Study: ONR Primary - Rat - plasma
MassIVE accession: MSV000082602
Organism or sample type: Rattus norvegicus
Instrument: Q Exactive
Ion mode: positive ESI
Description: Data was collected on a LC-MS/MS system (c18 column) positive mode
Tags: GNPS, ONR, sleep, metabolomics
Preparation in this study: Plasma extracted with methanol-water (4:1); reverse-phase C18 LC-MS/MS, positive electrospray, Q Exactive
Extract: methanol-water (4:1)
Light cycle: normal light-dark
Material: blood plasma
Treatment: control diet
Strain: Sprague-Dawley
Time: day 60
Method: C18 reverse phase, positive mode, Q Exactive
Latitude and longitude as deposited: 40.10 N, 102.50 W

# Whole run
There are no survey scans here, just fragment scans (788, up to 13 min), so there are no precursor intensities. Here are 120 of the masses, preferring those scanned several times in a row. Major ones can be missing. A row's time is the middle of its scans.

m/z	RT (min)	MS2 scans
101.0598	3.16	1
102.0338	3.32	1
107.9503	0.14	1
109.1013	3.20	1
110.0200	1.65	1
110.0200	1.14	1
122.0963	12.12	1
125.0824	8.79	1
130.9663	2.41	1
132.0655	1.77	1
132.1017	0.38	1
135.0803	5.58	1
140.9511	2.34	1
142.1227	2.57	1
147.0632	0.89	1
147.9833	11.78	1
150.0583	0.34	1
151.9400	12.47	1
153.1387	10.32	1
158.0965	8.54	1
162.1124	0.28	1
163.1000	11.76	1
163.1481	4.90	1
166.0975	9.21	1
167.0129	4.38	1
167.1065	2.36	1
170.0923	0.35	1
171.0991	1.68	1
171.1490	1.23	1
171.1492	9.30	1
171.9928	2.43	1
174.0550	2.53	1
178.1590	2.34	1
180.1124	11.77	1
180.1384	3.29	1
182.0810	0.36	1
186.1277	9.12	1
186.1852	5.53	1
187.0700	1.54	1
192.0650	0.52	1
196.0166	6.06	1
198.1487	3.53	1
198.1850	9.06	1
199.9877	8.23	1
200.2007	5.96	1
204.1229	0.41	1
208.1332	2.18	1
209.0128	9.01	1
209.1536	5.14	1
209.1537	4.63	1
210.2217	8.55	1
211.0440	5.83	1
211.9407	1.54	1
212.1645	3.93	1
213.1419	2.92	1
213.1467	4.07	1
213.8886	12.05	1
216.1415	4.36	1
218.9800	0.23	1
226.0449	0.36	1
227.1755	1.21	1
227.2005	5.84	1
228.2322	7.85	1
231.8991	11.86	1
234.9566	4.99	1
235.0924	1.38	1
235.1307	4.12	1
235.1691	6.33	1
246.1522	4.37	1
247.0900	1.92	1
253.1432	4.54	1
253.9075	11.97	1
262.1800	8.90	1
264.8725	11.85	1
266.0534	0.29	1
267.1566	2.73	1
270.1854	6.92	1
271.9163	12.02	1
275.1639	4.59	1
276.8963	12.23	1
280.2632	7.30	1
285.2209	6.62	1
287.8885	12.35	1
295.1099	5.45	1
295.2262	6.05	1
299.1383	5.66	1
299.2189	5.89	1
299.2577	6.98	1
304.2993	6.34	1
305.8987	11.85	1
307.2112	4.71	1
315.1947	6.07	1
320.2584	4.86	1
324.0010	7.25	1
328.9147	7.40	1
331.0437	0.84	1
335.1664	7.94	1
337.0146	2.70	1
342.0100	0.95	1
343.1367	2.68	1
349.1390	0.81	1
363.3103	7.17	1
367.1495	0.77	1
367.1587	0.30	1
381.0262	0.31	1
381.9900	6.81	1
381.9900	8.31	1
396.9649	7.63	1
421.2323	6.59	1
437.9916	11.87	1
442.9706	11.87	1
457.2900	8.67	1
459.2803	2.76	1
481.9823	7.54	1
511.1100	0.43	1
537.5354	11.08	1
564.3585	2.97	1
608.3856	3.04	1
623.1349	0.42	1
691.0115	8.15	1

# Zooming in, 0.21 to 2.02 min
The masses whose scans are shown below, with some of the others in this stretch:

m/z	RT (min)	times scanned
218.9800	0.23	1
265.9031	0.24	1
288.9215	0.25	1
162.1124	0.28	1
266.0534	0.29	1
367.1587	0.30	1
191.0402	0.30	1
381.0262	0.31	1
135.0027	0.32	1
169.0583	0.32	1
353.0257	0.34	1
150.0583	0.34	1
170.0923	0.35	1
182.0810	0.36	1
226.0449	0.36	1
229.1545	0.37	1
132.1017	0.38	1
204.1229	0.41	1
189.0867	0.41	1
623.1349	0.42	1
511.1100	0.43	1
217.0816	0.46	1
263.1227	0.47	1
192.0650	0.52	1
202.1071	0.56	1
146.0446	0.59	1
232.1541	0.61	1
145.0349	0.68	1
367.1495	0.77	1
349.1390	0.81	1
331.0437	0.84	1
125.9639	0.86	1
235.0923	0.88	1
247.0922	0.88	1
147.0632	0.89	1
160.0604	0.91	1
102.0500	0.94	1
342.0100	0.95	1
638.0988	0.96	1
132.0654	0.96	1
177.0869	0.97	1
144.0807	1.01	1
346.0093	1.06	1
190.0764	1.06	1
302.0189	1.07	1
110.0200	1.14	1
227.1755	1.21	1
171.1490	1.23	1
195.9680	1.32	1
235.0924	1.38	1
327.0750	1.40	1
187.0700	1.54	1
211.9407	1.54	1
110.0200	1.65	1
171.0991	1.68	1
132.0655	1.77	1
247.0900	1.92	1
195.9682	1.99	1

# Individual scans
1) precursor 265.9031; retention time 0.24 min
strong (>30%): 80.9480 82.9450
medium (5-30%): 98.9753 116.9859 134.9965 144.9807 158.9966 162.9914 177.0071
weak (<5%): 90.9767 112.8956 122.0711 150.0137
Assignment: Likely inorganic or metal-containing ion.

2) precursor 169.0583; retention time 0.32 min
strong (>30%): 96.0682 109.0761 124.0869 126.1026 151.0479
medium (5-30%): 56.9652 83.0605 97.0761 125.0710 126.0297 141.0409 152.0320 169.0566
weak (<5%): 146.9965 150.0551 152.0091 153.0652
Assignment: Composition C5H10N2NaO3+; not identified further.

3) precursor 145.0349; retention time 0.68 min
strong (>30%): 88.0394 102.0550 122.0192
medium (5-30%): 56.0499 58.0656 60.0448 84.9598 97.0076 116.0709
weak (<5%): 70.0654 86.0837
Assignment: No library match. No formula scored well.

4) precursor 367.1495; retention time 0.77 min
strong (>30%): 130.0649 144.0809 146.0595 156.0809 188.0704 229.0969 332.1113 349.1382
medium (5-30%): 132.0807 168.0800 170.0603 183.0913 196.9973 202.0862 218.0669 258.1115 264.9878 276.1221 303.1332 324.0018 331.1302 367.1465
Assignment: [M+H]+ of C17H22N2O7; best candidate, uncertain: 1-beta-D-Glucopyranosyl-L-tryptophan, NC(Cc1cn(C2OC(CO)C(O)C(O)C2O)c2ccccc12)C(=O)O. Class: Nucleoside and nucleotide analogues.
Candidates for C17H22N2O7 [M+H]+, with the chance of each: 1-beta-D-Glucopyranosyl-L-tryptophan, NC(Cc1cn(C2OC(CO)C(O)C(O)C2O)c2ccccc12)C(=O)O: 68% | Tryptophan 2-C-mannoside, NC(Cc1c(C2OC(CO)C(O)C(O)C2O)[nH]c2ccccc12)C(=O)O: 9% | not listed: 23%
Assigned peaks: 367.1465: precursor | 303.1332: C16H19N2O4+ | 276.1221: C15H18NO4+ | 229.0969: C13H13N2O2+ | 218.0669: C8H12NO6+ | 202.0862: C12H12NO2+ | 188.0704: C11H10NO2+ | 183.0913: C12H11N2+ | 170.0603: C11H8NO+ | 168.0800: C12H10N+ | 156.0809: C11H10N+ | 146.0595: C9H8NO+ | 144.0809: C10H10N+ | 132.0807: C9H10N+ | 130.0649: C9H8N+

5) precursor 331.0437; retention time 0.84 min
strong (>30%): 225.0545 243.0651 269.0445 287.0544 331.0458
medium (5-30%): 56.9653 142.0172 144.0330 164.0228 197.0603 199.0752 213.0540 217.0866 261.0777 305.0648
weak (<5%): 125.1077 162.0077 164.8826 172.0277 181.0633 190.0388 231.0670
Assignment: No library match. Formula candidates: C16H11O8+ 0.23; C8H15N2O10S+ 0.08. Losses from the precursor: CO2 to 287.0544.

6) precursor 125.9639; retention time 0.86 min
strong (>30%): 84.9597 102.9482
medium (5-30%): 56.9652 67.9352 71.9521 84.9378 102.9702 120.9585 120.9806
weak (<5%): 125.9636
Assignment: Likely inorganic or metal-containing ion.

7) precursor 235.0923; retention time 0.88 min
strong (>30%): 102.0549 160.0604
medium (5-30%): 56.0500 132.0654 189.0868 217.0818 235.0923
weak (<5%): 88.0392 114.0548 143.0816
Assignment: Tentatively Ethylenediaminetriacetic acid, O=C(O)CNCCN(CC(=O)O)CC(=O)O or a related isomer (C8H14N2O6, [M+H]+). Class: Carboxylic acids and derivatives.
Candidates for C8H14N2O6 [M+H]+, with the chance of each: Ethylenediaminetriacetic acid, O=C(O)CNCCN(CC(=O)O)CC(=O)O: 50% | not listed: 50%
Assigned peaks: 235.0923: precursor | 217.0818: C8H13N2O5+ | 189.0868: C7H13N2O4+ | 160.0604: C6H10NO4+ | 132.0654: C5H10NO3+ | 102.0549: C4H8NO2+ | 56.0500: C3H6N+

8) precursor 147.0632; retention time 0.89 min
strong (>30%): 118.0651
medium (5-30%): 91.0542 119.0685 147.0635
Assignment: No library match. No formula scored well.

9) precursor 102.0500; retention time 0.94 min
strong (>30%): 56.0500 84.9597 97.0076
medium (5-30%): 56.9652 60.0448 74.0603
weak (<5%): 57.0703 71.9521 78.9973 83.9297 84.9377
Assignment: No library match. No formula scored well.

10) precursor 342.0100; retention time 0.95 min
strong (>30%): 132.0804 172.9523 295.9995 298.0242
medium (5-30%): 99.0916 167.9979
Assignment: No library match. No formula scored well.

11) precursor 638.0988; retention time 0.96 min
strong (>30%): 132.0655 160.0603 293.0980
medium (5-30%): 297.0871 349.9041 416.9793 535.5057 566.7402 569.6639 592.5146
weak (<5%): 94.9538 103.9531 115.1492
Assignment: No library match. No formula scored well.

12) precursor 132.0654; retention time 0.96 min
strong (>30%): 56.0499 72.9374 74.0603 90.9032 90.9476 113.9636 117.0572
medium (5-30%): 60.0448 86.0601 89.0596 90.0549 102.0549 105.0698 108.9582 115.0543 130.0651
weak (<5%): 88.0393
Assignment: Composition C5H10NO3+; not identified further. This scan alone may not settle the call.

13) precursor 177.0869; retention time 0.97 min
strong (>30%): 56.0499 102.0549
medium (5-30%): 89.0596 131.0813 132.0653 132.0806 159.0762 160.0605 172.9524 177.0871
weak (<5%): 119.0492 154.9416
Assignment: [M+H]+ of C6H12N2O4, probably Ethylenediaminediacetic acid, O=C(O)CNCCNCC(=O)O. Class: Carboxylic acids and derivatives.
Candidates for C6H12N2O4 [M+H]+, with the chance of each: Ethylenediaminediacetic acid, O=C(O)CNCCNCC(=O)O: 70% | 2-[2-aminoethyl(carboxymethyl)amino]acetic acid, NCCN(CC(=O)O)CC(=O)O: 11% | not listed: 19%
Assigned peaks: 177.0871: precursor | 160.0605: C6H10NO4+ | 159.0762: C6H11N2O3+ | 132.0653: C5H10NO3+ | 131.0813: C5H11N2O2+ | 102.0549: C4H8NO2+ from *CCNCC(=O)O | 89.0596: C4H9O2+ | 56.0499: C3H6N+

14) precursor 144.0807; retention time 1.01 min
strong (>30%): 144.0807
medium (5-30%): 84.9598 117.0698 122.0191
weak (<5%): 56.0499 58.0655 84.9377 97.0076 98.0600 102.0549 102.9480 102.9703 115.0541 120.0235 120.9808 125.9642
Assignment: Ion formula probably C10H10N+. This spectrum alone may not be enough to confirm it.

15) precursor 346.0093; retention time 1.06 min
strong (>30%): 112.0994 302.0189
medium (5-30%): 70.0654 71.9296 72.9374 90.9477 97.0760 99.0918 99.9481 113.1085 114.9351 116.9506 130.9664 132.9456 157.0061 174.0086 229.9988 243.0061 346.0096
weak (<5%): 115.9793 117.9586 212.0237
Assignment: Probably not a sample metabolite as such: iron adduct ion, FeC10H14N2O8+.

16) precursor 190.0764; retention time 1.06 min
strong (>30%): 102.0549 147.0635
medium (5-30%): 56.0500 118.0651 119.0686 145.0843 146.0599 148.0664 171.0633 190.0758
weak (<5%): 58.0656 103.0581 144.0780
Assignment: Likely siloxane background ion.

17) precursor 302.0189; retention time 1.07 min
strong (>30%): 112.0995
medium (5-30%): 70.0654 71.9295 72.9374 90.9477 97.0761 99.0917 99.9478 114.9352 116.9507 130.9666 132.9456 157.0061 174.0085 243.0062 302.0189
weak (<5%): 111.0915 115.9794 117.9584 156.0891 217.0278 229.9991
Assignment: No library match. No formula scored well.

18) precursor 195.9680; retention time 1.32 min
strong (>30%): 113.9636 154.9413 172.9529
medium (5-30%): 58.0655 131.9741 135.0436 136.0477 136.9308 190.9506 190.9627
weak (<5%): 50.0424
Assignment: Likely inorganic or metal-containing ion.

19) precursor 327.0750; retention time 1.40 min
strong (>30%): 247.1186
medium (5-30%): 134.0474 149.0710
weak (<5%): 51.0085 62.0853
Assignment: Ion formula probably C12H15N4O5S+.
Assigned peaks: 247.1186: C12H15N4O2+ | 149.0710: C8H9N2O+ | 134.0474: C7H6N2O+•

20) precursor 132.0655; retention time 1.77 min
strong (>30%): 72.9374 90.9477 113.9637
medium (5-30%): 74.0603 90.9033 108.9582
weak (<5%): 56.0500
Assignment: Ion formula probably C5H10NO3+. Possibly formed in the source. Some main peaks are unassigned, so the spectrum may be mixed.

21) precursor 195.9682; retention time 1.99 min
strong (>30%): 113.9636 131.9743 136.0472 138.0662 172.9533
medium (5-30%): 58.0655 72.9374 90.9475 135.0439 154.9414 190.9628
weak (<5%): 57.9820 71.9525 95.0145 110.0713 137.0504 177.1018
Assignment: Likely inorganic or metal-containing ion.

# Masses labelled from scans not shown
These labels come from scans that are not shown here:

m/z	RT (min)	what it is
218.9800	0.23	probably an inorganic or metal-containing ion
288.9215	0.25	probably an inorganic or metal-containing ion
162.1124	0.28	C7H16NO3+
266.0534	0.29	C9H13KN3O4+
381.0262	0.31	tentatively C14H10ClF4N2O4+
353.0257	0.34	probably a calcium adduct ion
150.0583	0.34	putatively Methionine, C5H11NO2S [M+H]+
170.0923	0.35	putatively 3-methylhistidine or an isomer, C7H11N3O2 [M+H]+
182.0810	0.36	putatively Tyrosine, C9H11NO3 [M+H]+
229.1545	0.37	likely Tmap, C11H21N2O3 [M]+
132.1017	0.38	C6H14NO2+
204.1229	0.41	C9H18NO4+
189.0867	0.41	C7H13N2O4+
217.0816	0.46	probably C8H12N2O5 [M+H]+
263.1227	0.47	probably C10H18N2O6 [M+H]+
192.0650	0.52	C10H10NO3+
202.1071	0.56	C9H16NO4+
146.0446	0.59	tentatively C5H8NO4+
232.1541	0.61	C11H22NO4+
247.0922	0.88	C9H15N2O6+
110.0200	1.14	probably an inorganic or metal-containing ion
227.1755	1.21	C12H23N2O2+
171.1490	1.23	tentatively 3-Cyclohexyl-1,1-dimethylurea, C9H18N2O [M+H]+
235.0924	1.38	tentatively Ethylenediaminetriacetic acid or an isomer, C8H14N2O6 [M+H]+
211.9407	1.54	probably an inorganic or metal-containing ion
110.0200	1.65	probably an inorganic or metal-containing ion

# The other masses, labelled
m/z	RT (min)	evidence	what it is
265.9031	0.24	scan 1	probably an inorganic or metal-containing ion
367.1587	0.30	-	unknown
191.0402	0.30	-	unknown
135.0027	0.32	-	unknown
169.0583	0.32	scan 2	probably C5H10N2NaO3+
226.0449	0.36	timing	probably [M+2Na-H]+ of the molecule that gives 182.0810 (putatively Tyrosine)
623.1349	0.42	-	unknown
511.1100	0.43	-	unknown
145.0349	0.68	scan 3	unknown
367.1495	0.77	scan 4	tentatively 1-beta-D-Glucopyranosyl-L-tryptophan, C17H22N2O7 [M+H]+
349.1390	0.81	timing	probably [M+H-H2O]+ of the molecule that gives 367.1495 (tentatively 1-beta-D-Glucopyranosyl-L-tryptophan)
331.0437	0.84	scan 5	unknown
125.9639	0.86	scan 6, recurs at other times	probably an inorganic or metal-containing ion (perhaps background, or a peak's tail)
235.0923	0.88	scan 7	tentatively Ethylenediaminetriacetic acid or an isomer, C8H14N2O6 [M+H]+
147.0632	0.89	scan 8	unknown
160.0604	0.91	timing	probably [M+H-NH3]+ of the molecule that gives 177.0869 (likely Ethylenediaminediacetic acid)
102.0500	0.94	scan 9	unknown
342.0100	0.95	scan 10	unknown
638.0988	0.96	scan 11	unknown
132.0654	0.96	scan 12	probably C5H10NO3+
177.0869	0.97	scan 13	likely Ethylenediaminediacetic acid, C6H12N2O4 [M+H]+
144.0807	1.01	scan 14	tentatively C10H10N+
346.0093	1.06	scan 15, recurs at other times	probably an iron adduct ion (perhaps background, or a peak's tail)
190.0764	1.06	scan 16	probably a siloxane background ion
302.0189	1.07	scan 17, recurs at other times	unknown (perhaps background, or a peak's tail)
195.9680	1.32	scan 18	probably an inorganic or metal-containing ion
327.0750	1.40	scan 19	tentatively C12H15N4O5S+
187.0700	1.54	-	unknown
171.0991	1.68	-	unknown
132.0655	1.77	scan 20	tentatively C5H10NO3+ (the spectrum may be mixed)
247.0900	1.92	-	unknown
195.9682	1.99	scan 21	probably an inorganic or metal-containing ion

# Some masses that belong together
- At 0.36 min, 2 masses probably come from one molecule, putatively Tyrosine (C9H11NO3): 182.0810 [M+H]+ and 226.0449 [M+2Na-H]+.
- At 0.77 min, 2 masses probably come from one molecule, tentatively 1-beta-D-Glucopyranosyl-L-tryptophan (C17H22N2O7): 367.1495 [M+H]+ and 349.1390 [M+H-H2O]+.
- At 0.97 min, 2 masses probably come from one molecule, likely Ethylenediaminediacetic acid (C6H12N2O4): 177.0869 [M+H]+ and 160.0604 [M+H-NH3]+.